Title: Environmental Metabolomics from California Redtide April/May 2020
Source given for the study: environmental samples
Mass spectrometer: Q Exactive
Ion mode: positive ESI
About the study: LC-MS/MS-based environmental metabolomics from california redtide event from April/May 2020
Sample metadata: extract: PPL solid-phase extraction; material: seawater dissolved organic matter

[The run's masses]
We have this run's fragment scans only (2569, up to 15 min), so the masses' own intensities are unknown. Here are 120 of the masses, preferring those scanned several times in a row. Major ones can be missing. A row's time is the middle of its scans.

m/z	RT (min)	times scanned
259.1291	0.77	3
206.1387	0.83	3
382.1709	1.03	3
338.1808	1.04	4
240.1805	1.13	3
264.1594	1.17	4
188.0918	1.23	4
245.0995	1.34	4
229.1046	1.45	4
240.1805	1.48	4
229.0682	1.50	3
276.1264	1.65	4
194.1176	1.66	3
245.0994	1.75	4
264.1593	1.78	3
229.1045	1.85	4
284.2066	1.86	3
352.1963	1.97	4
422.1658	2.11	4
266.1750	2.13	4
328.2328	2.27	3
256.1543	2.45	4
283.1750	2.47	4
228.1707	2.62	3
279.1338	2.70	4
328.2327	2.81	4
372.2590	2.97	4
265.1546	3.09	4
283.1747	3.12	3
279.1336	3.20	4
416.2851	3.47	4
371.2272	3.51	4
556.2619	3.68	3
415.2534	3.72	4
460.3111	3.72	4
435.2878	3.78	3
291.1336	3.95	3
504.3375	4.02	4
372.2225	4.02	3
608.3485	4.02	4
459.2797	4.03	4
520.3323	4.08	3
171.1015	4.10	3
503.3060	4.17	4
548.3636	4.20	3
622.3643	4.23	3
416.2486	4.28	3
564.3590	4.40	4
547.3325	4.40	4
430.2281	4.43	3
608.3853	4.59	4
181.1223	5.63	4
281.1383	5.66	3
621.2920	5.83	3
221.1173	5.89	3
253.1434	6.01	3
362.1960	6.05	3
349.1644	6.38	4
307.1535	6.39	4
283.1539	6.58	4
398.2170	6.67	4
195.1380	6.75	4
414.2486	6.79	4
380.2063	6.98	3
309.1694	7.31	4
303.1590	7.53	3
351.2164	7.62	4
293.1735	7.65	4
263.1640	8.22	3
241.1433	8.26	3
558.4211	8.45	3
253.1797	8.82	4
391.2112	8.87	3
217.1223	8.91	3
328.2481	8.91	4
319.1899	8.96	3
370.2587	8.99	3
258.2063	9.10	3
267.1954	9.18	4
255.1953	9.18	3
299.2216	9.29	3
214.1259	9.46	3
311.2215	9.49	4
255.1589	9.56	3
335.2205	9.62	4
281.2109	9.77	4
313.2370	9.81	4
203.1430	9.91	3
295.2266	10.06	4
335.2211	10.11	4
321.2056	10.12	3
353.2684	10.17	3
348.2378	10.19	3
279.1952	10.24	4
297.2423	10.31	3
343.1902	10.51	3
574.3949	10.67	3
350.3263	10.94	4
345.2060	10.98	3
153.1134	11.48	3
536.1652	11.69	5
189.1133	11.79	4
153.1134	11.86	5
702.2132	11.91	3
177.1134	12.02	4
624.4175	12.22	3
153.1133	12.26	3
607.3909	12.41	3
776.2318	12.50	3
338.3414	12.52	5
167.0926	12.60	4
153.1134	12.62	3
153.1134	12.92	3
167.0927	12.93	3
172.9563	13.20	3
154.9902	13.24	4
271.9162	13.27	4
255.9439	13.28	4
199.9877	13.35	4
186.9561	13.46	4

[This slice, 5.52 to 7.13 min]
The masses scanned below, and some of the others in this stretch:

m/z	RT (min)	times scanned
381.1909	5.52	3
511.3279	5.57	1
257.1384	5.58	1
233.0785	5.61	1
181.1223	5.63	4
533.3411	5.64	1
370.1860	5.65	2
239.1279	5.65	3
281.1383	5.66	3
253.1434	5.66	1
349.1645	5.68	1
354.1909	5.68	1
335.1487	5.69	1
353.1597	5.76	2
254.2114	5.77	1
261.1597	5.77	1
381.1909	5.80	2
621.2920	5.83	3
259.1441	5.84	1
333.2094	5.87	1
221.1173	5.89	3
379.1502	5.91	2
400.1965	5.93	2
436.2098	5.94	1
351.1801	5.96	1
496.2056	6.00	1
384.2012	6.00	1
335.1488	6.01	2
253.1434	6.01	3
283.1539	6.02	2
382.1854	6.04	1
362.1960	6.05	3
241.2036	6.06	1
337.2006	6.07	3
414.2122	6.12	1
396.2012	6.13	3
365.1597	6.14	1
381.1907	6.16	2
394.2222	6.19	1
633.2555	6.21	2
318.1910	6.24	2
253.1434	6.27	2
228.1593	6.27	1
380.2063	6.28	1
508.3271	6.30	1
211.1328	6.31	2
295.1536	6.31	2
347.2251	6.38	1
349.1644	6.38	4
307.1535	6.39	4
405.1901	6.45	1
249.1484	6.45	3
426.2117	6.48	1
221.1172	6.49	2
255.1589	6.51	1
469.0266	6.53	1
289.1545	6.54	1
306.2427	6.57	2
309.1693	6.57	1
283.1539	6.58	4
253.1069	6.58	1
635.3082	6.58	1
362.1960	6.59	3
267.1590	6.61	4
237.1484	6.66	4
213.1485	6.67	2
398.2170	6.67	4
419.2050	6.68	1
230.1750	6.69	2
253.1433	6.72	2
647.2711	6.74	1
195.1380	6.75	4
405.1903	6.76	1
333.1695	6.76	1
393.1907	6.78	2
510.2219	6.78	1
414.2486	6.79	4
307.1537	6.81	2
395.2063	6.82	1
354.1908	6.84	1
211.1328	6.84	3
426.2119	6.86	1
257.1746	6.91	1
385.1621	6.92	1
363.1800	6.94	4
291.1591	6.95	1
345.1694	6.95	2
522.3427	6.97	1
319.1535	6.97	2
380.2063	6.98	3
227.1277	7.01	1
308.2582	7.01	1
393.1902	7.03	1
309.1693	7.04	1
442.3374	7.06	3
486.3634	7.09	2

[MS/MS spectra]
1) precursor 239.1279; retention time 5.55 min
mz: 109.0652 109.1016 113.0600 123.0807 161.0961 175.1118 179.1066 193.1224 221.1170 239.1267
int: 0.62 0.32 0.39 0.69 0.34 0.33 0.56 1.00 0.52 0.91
Level 3: related to the [M+H-H2O]+ ion of artemisinin, CC1CCC2C(C)C(=O)OC3OC4(C)CCC1C32OO4, with -C2H2 (-26.0157 Da). That gives C13H19O4+. The scaffold is a hypothesis.
Peak formulas, by exact mass: 239.1267: C13H19O4+ precursor; 221.1170: C13H17O3+ loss of H2O; 193.1224: C12H17O2+ loss of CH2O2; 179.1066: C11H15O2+ loss of C2H4O2; 175.1118: C12H15O+ loss of CH2O2 + H2O; 161.0961: C11H13O+ loss of C2H6O3; 109.0652: C7H9O+

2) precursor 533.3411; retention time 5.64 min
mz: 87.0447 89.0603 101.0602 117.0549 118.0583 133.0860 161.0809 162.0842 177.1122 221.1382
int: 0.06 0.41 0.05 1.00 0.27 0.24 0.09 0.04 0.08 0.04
Small ions: 117.0549 C5H9O3+, 101.0602 C5H9O2+, 89.0603 C4H9O2+, 87.0447 C4H7O2+. Commonly read as 89.0603 (polyethylene glycol unit), though other structures fit. Formula: undetermined. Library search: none.

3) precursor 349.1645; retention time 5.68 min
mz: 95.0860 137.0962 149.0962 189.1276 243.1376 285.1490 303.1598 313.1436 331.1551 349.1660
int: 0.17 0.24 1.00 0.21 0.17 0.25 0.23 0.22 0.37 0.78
Ion formula C19H25O6+; adduct and structure open. (p = 1.00).
Peak formulas, by exact mass: 349.1660: C19H25O6+ precursor; 331.1551: C19H23O5+ loss of H2O; 313.1436: C19H21O4+ loss of 2 H2O; 303.1598: C18H23O4+ loss of CH2O2; 285.1490: C18H21O3+ loss of CH2O2 + H2O; 189.1276: C13H17O+; 149.0962: C10H13O+; 137.0962: C9H13O+; 95.0860: C7H11+

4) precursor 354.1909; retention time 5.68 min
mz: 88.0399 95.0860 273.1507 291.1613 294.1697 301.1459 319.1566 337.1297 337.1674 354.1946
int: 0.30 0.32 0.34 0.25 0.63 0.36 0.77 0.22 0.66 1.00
Small ions: 95.0860 C7H11+, 88.0399 C3H6NO2+. Formula: undetermined. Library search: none.

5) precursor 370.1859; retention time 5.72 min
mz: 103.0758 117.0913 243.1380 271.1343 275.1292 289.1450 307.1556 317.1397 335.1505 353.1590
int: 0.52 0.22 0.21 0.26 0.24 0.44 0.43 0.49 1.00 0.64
Ion C18H28NO7+, likely [M+NH4]+ of C18H24O7; structure open. (p = 0.97).
Peak formulas, by exact mass: 335.1505: C18H23O6+ loss of H2O + NH3; 317.1397: C18H21O5+ loss of 2 H2O + NH3; 307.1556: C17H23O5+ loss of CH5NO2; 289.1450: C17H21O4+; 275.1292: C16H19O4+; 271.1343: C17H19O3+; 243.1380: C16H19O2+; 117.0913: C6H13O2+; 103.0758: C5H11O2+

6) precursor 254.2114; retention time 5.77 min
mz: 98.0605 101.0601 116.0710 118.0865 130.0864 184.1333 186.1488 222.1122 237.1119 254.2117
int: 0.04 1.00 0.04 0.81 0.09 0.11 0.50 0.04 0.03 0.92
Ion formula C15H28NO2+; adduct and structure open. (p = 1.00).
Peak formulas, by exact mass: 254.2117: C15H28NO2+ precursor; 186.1488: C10H20NO2+ loss of C5H8; 184.1333: C10H18NO2+ loss of C5H10; 130.0864: C6H12NO2+; 118.0865: C5H12NO2+; 101.0601: C5H9O2+

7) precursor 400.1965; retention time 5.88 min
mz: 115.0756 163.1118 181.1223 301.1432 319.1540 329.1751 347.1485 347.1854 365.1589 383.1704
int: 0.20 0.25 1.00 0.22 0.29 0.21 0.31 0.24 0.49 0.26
Ion C19H30NO8+, likely [M+NH4]+ of C19H26O8; structure open.

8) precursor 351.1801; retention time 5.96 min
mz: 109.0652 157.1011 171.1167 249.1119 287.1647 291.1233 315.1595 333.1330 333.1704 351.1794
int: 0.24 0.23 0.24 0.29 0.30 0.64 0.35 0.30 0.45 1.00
Ion C19H27O6+, likely [M+H]+ of C19H26O6; structure open. (p = 0.90).
Peak formulas, by exact mass: 351.1794: C19H27O6+ precursor; 333.1704: C19H25O5+ loss of H2O; 315.1595: C19H23O4+ loss of 2 H2O; 291.1233: C16H19O5+ loss of C3H8O; 287.1647: C18H23O3+ loss of CH2O2 + H2O; 171.1167: C13H15+; 157.1011: C12H13+; 109.0652: C7H9O+

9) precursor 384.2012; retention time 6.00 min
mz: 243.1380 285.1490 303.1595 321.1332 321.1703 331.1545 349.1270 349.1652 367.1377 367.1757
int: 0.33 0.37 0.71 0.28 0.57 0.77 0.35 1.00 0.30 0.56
Ion C19H30NO7+, likely [M+NH4]+ of C19H26O7; structure open. (p = 0.98).
Peak formulas, by exact mass: 367.1757: C19H27O7+ loss of NH3; 349.1652: C19H25O6+ loss of H2O + NH3; 331.1545: C19H23O5+ loss of 2 H2O + NH3; 321.1703: C18H25O5+ loss of CH5NO2; 303.1595: C18H23O4+; 285.1490: C18H21O3+; 243.1380: C16H19O2+

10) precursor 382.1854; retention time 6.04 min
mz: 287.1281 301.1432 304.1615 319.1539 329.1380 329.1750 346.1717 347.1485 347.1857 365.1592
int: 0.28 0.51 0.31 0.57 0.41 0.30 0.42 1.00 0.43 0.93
Ion C19H28NO7+, likely [M+NH4]+ of C19H24O7; structure open.

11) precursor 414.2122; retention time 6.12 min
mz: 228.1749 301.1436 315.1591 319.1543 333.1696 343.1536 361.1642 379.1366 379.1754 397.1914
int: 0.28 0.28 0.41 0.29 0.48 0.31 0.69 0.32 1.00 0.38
Ion formula C20H32NO8+; adduct and structure open.

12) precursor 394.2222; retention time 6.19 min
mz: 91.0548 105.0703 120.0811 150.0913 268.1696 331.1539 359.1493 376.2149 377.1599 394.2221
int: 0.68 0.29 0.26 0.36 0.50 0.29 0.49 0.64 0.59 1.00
Ion C21H32NO6+, likely [M+H]+ of C21H31NO6; structure open. (p = 0.88).
Peak formulas, by exact mass: 394.2221: C21H32NO6+ precursor; 268.1696: C18H22NO+; 150.0913: C9H12NO+; 120.0811: C8H10N+; 105.0703: C8H9+; 91.0548: C7H7+

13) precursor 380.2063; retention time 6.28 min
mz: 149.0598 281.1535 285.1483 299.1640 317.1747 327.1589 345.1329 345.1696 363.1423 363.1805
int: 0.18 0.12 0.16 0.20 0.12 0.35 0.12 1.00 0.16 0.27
Ion C20H30NO6+, likely [M+NH4]+ of C20H26O6; structure open.

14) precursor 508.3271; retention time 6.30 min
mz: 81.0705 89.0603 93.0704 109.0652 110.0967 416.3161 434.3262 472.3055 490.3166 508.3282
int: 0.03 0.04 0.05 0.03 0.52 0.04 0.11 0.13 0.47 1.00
Ion formula C28H46NO7+; adduct and structure open. (p = 1.00).
Peak formulas, by exact mass: 508.3282: C28H46NO7+ precursor; 490.3166: C28H44NO6+ loss of H2O; 416.3161: C26H42NO3+ loss of C2H4O4; 110.0967: C7H12N+; 109.0652: C7H9O+; 93.0704: C7H9+; 81.0705: C6H9+

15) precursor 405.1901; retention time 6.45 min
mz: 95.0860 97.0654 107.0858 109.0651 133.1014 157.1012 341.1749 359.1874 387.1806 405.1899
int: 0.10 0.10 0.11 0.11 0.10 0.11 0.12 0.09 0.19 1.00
Ion C22H29O7+, likely [M+H]+ of C22H28O7; structure open. (p = 0.73).
Peak formulas, by exact mass: 405.1899: C22H29O7+ precursor; 387.1806: C22H27O6+ loss of H2O; 359.1874: C21H27O5+ loss of CH2O2; 341.1749: C21H25O4+ loss of CH2O2 + H2O; 157.1012: C12H13+; 109.0651: C7H9O+; 107.0858: C8H11+; 97.0654: C6H9O+; 95.0860: C7H11+

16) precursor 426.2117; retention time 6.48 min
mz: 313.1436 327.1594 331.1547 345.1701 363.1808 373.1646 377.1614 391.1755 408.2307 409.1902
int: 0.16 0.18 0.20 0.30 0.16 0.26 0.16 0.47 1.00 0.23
Ion C21H32NO8+, likely [M+NH4]+ of C21H28O8; structure open. (p = 0.95).
Peak formulas, by exact mass: 391.1755: C21H27O7+ loss of H2O + NH3; 377.1614: C20H25O7+; 363.1808: C20H27O6+ loss of CH5NO2; 345.1701: C20H25O5+; 331.1547: C19H23O5+; 327.1594: C20H23O4+; 313.1436: C19H21O4+

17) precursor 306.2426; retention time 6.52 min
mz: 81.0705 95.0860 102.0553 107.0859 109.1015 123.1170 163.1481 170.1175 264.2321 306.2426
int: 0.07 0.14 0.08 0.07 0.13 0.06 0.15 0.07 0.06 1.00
Ion formula C19H32NO2+; adduct and structure open. (p = 0.99).
Peak formulas, by exact mass: 306.2426: C19H32NO2+ precursor; 170.1175: C9H16NO2+; 163.1481: C12H19+; 123.1170: C9H15+; 109.1015: C8H13+; 107.0859: C8H11+; 102.0553: C4H8NO2+; 95.0860: C7H11+; 81.0705: C6H9+

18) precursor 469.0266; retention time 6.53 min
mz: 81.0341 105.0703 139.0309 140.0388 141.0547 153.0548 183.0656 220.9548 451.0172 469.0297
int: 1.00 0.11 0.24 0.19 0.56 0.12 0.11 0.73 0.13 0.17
Neutral losses: H2O to 451.0172. Small ions: 153.0548 C8H9O3+, 141.0547 C7H9O3+, 105.0703 C8H9+, 81.0341 C5H5O+. Formula: undetermined. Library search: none.

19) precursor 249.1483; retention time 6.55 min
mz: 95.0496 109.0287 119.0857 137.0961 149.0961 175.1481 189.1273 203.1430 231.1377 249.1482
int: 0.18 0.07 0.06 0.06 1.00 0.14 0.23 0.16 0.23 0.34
Ion C15H21O3+, likely [M+H]+ of C15H20O3; structure open. (p = 0.78).
Peak formulas, by exact mass: 249.1482: C15H21O3+ precursor; 203.1430: C14H19O+ loss of CH2O2; 189.1273: C13H17O+ loss of C2H4O2; 175.1481: C13H19+ loss of C2H2O3; 149.0961: C10H13O+; 137.0961: C9H13O+; 119.0857: C9H11+; 109.0287: C6H5O2+; 95.0496: C6H7O+

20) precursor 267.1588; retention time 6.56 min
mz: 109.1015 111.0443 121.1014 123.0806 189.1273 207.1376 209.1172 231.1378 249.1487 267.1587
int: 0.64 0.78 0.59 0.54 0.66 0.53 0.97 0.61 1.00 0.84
Ion C15H23O4+, likely [M+H]+ of C15H22O4; structure open. (p = 0.79).
Peak formulas, by exact mass: 267.1587: C15H23O4+ precursor; 249.1487: C15H21O3+ loss of H2O; 231.1378: C15H19O2+ loss of 2 H2O; 209.1172: C12H17O3+ loss of C3H6O; 189.1273: C13H17O+ loss of C2H6O3; 111.0443: C6H7O2+; 109.1015: C8H13+

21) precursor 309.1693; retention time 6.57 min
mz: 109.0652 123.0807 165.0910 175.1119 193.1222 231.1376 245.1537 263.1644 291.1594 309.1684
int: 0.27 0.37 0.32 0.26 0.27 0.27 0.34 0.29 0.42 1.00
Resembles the [M+H-H2O]+ spectrum of artemisinin (CC1CCC2C(C)C(=O)OC3OC4(C)CCC1C32OO4, m/z 265.1434); the precursor differs by +C2H4O. Ion formula C17H25O5+. The scaffold is a hypothesis.
Peak formulas, by exact mass: 309.1684: C17H25O5+ precursor; 291.1594: C17H23O4+ loss of H2O; 263.1644: C16H23O3+ loss of CH2O2; 245.1537: C16H21O2+ loss of CH2O2 + H2O; 193.1222: C12H17O2+; 175.1119: C12H15O+; 165.0910: C10H13O2+; 109.0652: C7H9O+

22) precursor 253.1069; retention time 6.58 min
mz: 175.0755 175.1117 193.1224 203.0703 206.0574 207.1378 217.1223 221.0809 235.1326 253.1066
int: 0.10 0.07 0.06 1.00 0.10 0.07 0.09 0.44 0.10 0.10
Ion C13H17O5+, likely [M+H]+ of C13H16O5; structure open. (p = 0.90).
Peak formulas, by exact mass: 253.1066: C13H17O5+ precursor; 221.0809: C12H13O4+ loss of CH4O; 206.0574: C11H10O4+•; 203.0703: C12H11O3+; 175.1117: C12H15O+ loss of CH2O4; 175.0755: C11H11O2+ loss of C2H6O3

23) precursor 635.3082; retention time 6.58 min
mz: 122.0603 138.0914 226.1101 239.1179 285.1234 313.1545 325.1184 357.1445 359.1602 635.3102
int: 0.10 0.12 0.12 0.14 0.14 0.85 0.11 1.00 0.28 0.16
Ion C34H43N4O8+, likely [M+H]+ of C34H42N4O8; structure open.

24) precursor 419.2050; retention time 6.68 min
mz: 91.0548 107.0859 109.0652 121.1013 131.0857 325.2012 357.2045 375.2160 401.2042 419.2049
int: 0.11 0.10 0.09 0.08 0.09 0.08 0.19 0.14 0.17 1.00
Ion formula probably C21H32NaO7+. This ion alone may not settle the call. (p = 0.62).
Peak formulas, by exact mass: 419.2049: C21H32NaO7+ precursor; 375.2160: C20H32NaO5+ loss of CO2; 357.2045: C20H30NaO4+ loss of CH2O3; 325.2012: C18H29O5+ loss of C3H3NaO2; 131.0857: C10H11+; 109.0652: C7H9O+; 107.0859: C8H11+; 91.0548: C7H7+

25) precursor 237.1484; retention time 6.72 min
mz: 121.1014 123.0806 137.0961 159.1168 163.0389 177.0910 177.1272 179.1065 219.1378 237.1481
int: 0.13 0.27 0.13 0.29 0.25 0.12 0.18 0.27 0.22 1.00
Ion C14H21O3+, likely [M+H]+ of C14H20O3; structure open. (p = 0.78).
Chance of each structure for C14H20O3 [M+H]+: CC(=O)C=C(C)C12OOC(C=C1C)CC2(C)C: 0.16; CC(=O)C=C(C)C12OC1(C)C1OC1CC2(C)C: 0.05; CC(=O)C=CC12OC1(C)C1(CCC2(C)C)CO1: 0.03; something else: 0.76
Peak formulas, by exact mass: 237.1481: C14H21O3+ precursor; 219.1378: C14H19O2+ loss of H2O; 179.1065: C11H15O2+ loss of C3H6O; 177.1272: C12H17O+ loss of C2H4O2; 177.0910: C11H13O2+ loss of C3H8O; 159.1168: C12H15+ loss of C2H6O3; 137.0961: C9H13O+

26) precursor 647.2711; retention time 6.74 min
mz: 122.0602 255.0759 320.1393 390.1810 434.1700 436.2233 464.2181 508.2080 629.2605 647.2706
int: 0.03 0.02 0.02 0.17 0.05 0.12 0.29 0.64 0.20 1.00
Ion C34H39N4O9+, likely [M+H]+ of C34H38N4O9; structure open. (p = 0.97). Class: Tetrapyrroles and derivatives.
Peak formulas, by exact mass: 647.2706: C34H39N4O9+ precursor; 508.2080: C27H30N3O7+; 464.2181: C26H30N3O5+; 436.2233: C25H30N3O4+; 390.1810: C20H26N2O6+•; 122.0602: C7H8NO+

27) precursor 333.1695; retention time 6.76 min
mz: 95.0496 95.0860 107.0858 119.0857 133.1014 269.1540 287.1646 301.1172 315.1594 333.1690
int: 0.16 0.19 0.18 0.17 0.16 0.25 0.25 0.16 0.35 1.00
Ion formula C19H25O5+; adduct and structure open. (p = 1.00).
Peak formulas, by exact mass: 333.1690: C19H25O5+ precursor; 315.1594: C19H23O4+ loss of H2O; 287.1646: C18H23O3+ loss of CH2O2; 269.1540: C18H21O2+ loss of CH2O2 + H2O; 119.0857: C9H11+; 107.0858: C8H11+; 95.0860: C7H11+; 95.0496: C6H7O+

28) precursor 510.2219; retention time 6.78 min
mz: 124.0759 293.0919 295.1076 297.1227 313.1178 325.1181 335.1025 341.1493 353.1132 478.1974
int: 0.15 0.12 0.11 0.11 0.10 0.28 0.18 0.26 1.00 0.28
Neutral losses: CH4O to 478.1974. Small ions: 124.0759 C7H10NO+. Ranked ion formulas (unconfirmed): C23H38NNaO8P+ 0.17. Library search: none.

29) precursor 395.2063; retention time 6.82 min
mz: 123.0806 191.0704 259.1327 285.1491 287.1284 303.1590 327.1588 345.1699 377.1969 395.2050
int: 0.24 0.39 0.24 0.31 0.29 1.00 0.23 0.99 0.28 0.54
Neutral losses: H2O to 377.1969. Formula: undetermined. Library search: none.

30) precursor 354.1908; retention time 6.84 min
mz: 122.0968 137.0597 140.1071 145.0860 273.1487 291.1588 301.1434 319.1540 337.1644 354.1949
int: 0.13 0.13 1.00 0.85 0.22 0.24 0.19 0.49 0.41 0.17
Ion formula C18H28NO6+; adduct and structure open. (p = 1.00).
Peak formulas, by exact mass: 354.1949: C18H28NO6+ precursor; 273.1487: C17H21O3+; 137.0597: C8H9O2+

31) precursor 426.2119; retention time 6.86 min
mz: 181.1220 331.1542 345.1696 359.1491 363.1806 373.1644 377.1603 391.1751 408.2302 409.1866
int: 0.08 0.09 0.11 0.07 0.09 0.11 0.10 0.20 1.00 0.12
Ion C21H32NO8+, likely [M+NH4]+ of C21H28O8; structure open. Some main peaks are unassigned, so the spectrum may be mixed.

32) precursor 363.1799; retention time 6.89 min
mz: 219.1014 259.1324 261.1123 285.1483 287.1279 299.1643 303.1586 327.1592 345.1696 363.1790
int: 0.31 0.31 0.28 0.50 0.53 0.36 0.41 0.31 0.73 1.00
Neutral losses: H2O to 345.1696, 2 H2O to 327.1592, CH2O2 + H2O to 299.1643. Formula: undetermined. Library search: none.

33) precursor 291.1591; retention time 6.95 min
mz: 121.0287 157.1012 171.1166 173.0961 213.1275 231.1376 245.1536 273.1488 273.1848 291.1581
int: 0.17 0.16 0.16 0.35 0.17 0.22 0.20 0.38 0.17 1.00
Neutral losses: H2O to 273.1488, CH2O2 to 245.1536. Formula: undetermined. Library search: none.

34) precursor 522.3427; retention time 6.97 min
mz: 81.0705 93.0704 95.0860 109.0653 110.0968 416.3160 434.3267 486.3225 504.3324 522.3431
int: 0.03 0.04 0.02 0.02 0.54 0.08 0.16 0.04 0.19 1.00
Ion formula C29H48NO7+; adduct and structure open. (p = 0.99).
Peak formulas, by exact mass: 522.3431: C29H48NO7+ precursor; 504.3324: C29H46NO6+ loss of H2O; 486.3225: C29H44NO5+ loss of 2 H2O; 434.3267: C26H44NO4+ loss of C3H4O3; 110.0968: C7H12N+; 109.0653: C7H9O+; 93.0704: C7H9+; 81.0705: C6H9+

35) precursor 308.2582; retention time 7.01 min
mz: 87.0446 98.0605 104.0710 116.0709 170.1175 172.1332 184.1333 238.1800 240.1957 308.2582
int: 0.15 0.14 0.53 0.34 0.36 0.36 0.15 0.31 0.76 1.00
Ion formula C19H34NO2+; adduct and structure open. (p = 1.00).
Peak formulas, by exact mass: 308.2582: C19H34NO2+ precursor; 240.1957: C14H26NO2+ loss of C5H8; 184.1333: C10H18NO2+; 172.1332: C9H18NO2+; 170.1175: C9H16NO2+; 116.0709: C5H10NO2+; 104.0710: C4H10NO2+; 98.0605: C5H8NO+; 87.0446: C4H7O2+

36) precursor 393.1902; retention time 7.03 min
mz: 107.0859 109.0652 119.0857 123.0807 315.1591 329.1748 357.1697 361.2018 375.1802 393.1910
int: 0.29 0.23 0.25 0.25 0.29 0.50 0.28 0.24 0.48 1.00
Ion C21H29O7+, likely [M+H]+ of C21H28O7; structure open. (p = 0.89). Class: Prenol lipids.
Peak formulas, by exact mass: 393.1910: C21H29O7+ precursor; 119.0857: C9H11+; 109.0652: C7H9O+; 107.0859: C8H11+

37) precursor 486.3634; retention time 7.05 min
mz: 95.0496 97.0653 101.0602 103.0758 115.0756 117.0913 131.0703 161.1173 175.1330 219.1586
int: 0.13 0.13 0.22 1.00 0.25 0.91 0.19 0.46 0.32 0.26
Ion C23H52NO9+, likely [M+NH4]+ of C23H48O9; structure open. (p = 0.96).
Chance of each structure for C23H48O9 [M+NH4]+: CC(O)COC(C)COC(C)COC(C)COC(C)COC(C)COC(C)COCCO (in silico): 0.06; CC(CO)OCC(C)OCC(C)OCC(C)OCC(C)OCC(C)OCC(C)OCCO (in silico): 0.05; something else: 0.89
Peak formulas, by exact mass: 175.1330: C9H19O3+; 161.1173: C8H17O3+; 131.0703: C6H11O3+; 117.0913: C6H13O2+; 115.0756: C6H11O2+; 103.0758: C5H11O2+; 101.0602: C5H9O2+; 97.0653: C6H9O+; 95.0496: C6H7O+

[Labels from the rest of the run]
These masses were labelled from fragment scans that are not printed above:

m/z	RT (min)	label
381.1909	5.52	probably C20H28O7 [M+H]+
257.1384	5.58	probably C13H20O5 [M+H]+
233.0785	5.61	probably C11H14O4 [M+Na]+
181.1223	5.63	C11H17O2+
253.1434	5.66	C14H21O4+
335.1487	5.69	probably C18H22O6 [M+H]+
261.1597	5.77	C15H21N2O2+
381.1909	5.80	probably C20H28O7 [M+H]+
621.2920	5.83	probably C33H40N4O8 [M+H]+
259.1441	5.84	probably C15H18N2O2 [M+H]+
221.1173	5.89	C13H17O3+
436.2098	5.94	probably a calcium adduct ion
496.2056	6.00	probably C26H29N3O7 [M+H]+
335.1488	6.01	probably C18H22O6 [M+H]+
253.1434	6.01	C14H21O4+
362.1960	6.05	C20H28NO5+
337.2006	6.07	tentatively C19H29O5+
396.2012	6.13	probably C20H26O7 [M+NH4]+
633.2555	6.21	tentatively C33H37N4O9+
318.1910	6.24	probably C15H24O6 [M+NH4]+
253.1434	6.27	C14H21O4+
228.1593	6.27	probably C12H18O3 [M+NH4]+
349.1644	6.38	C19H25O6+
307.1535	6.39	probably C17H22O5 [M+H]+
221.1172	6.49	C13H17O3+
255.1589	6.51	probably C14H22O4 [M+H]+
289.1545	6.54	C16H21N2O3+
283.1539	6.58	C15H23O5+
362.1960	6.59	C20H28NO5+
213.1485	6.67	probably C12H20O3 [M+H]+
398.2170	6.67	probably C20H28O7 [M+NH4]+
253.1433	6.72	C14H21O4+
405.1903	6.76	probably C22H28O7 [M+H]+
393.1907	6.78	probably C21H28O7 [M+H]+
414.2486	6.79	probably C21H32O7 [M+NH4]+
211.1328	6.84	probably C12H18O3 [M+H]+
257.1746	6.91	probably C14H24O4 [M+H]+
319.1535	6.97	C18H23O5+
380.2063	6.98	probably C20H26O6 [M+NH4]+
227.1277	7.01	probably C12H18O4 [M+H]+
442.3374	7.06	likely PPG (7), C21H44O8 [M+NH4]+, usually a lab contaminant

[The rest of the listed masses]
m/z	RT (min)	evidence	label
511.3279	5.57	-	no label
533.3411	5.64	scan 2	no label
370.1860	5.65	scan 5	probably C18H24O7 [M+NH4]+
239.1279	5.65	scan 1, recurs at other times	C13H19O4+ (perhaps background, or a peak's tail)
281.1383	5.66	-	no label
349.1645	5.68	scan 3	C19H25O6+
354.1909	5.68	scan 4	no label
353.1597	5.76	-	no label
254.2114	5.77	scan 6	C15H28NO2+
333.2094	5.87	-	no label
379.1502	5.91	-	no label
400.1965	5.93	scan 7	probably C19H26O8 [M+NH4]+
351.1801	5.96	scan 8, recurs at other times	probably C19H26O6 [M+H]+ (perhaps background, or a peak's tail)
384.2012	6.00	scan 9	probably C19H26O7 [M+NH4]+
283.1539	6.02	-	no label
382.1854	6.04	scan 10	probably C19H24O7 [M+NH4]+
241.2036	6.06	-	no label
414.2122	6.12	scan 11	probably C20H32NO8+
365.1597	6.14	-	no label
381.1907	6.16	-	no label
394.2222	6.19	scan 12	probably C21H31NO6 [M+H]+
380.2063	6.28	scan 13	probably C20H26O6 [M+NH4]+
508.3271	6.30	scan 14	C28H46NO7+
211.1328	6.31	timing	probably [M+H]+ of the molecule that gives 228.1593 (C12H18O3)
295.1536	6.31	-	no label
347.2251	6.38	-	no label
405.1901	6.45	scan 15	probably C22H28O7 [M+H]+
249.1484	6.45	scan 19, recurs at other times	probably C15H20O3 [M+H]+ (perhaps background, or a peak's tail)
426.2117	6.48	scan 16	probably C21H28O8 [M+NH4]+
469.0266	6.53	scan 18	no label
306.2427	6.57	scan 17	C19H32NO2+
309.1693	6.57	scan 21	C17H25O5+
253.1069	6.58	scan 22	probably C13H16O5 [M+H]+
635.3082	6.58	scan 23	probably C34H42N4O8 [M+H]+
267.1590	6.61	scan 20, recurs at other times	probably C15H22O4 [M+H]+ (perhaps background, or a peak's tail)
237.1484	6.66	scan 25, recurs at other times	probably C14H20O3 [M+H]+ (perhaps background, or a peak's tail)
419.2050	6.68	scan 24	tentatively C21H32NaO7+
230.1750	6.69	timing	probably [M+NH4]+ of the molecule that gives 213.1485 (C12H20O3)
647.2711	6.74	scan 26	probably C34H38N4O9 [M+H]+
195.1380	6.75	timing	probably [M+H-H2O]+ of the molecule that gives 213.1485 (C12H20O3)
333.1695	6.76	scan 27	C19H25O5+
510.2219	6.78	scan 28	no label
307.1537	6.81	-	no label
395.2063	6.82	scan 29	no label
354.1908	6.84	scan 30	C18H28NO6+
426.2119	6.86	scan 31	probably C21H28O8 [M+NH4]+ (the spectrum may be mixed)
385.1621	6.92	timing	probably [M+Na]+ of the molecule that gives 380.2063 (C20H26O6)
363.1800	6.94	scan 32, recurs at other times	no label (perhaps background, or a peak's tail)
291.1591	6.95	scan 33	no label
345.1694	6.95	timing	probably [M+H-H2O]+ of the molecule that gives 380.2063 (C20H26O6)
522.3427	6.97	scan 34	C29H48NO7+
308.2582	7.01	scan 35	C19H34NO2+
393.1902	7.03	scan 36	probably C21H28O7 [M+H]+
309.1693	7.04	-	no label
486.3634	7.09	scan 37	probably C23H48O9 [M+NH4]+

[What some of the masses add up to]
- At 6.27 min, 2 masses probably come from one molecule, C12H18O3: 228.1593 [M+NH4]+ and 211.1328 [M+H]+.
- At 6.67 min, 3 masses probably come from one molecule, C12H20O3: 213.1485 [M+H]+, 230.1750 [M+NH4]+ and 195.1380 [M+H-H2O]+.
- At 6.98 min, 3 masses probably come from one molecule, C20H26O6: 380.2063 [M+NH4]+, 385.1621 [M+Na]+ and 345.1694 [M+H-H2O]+.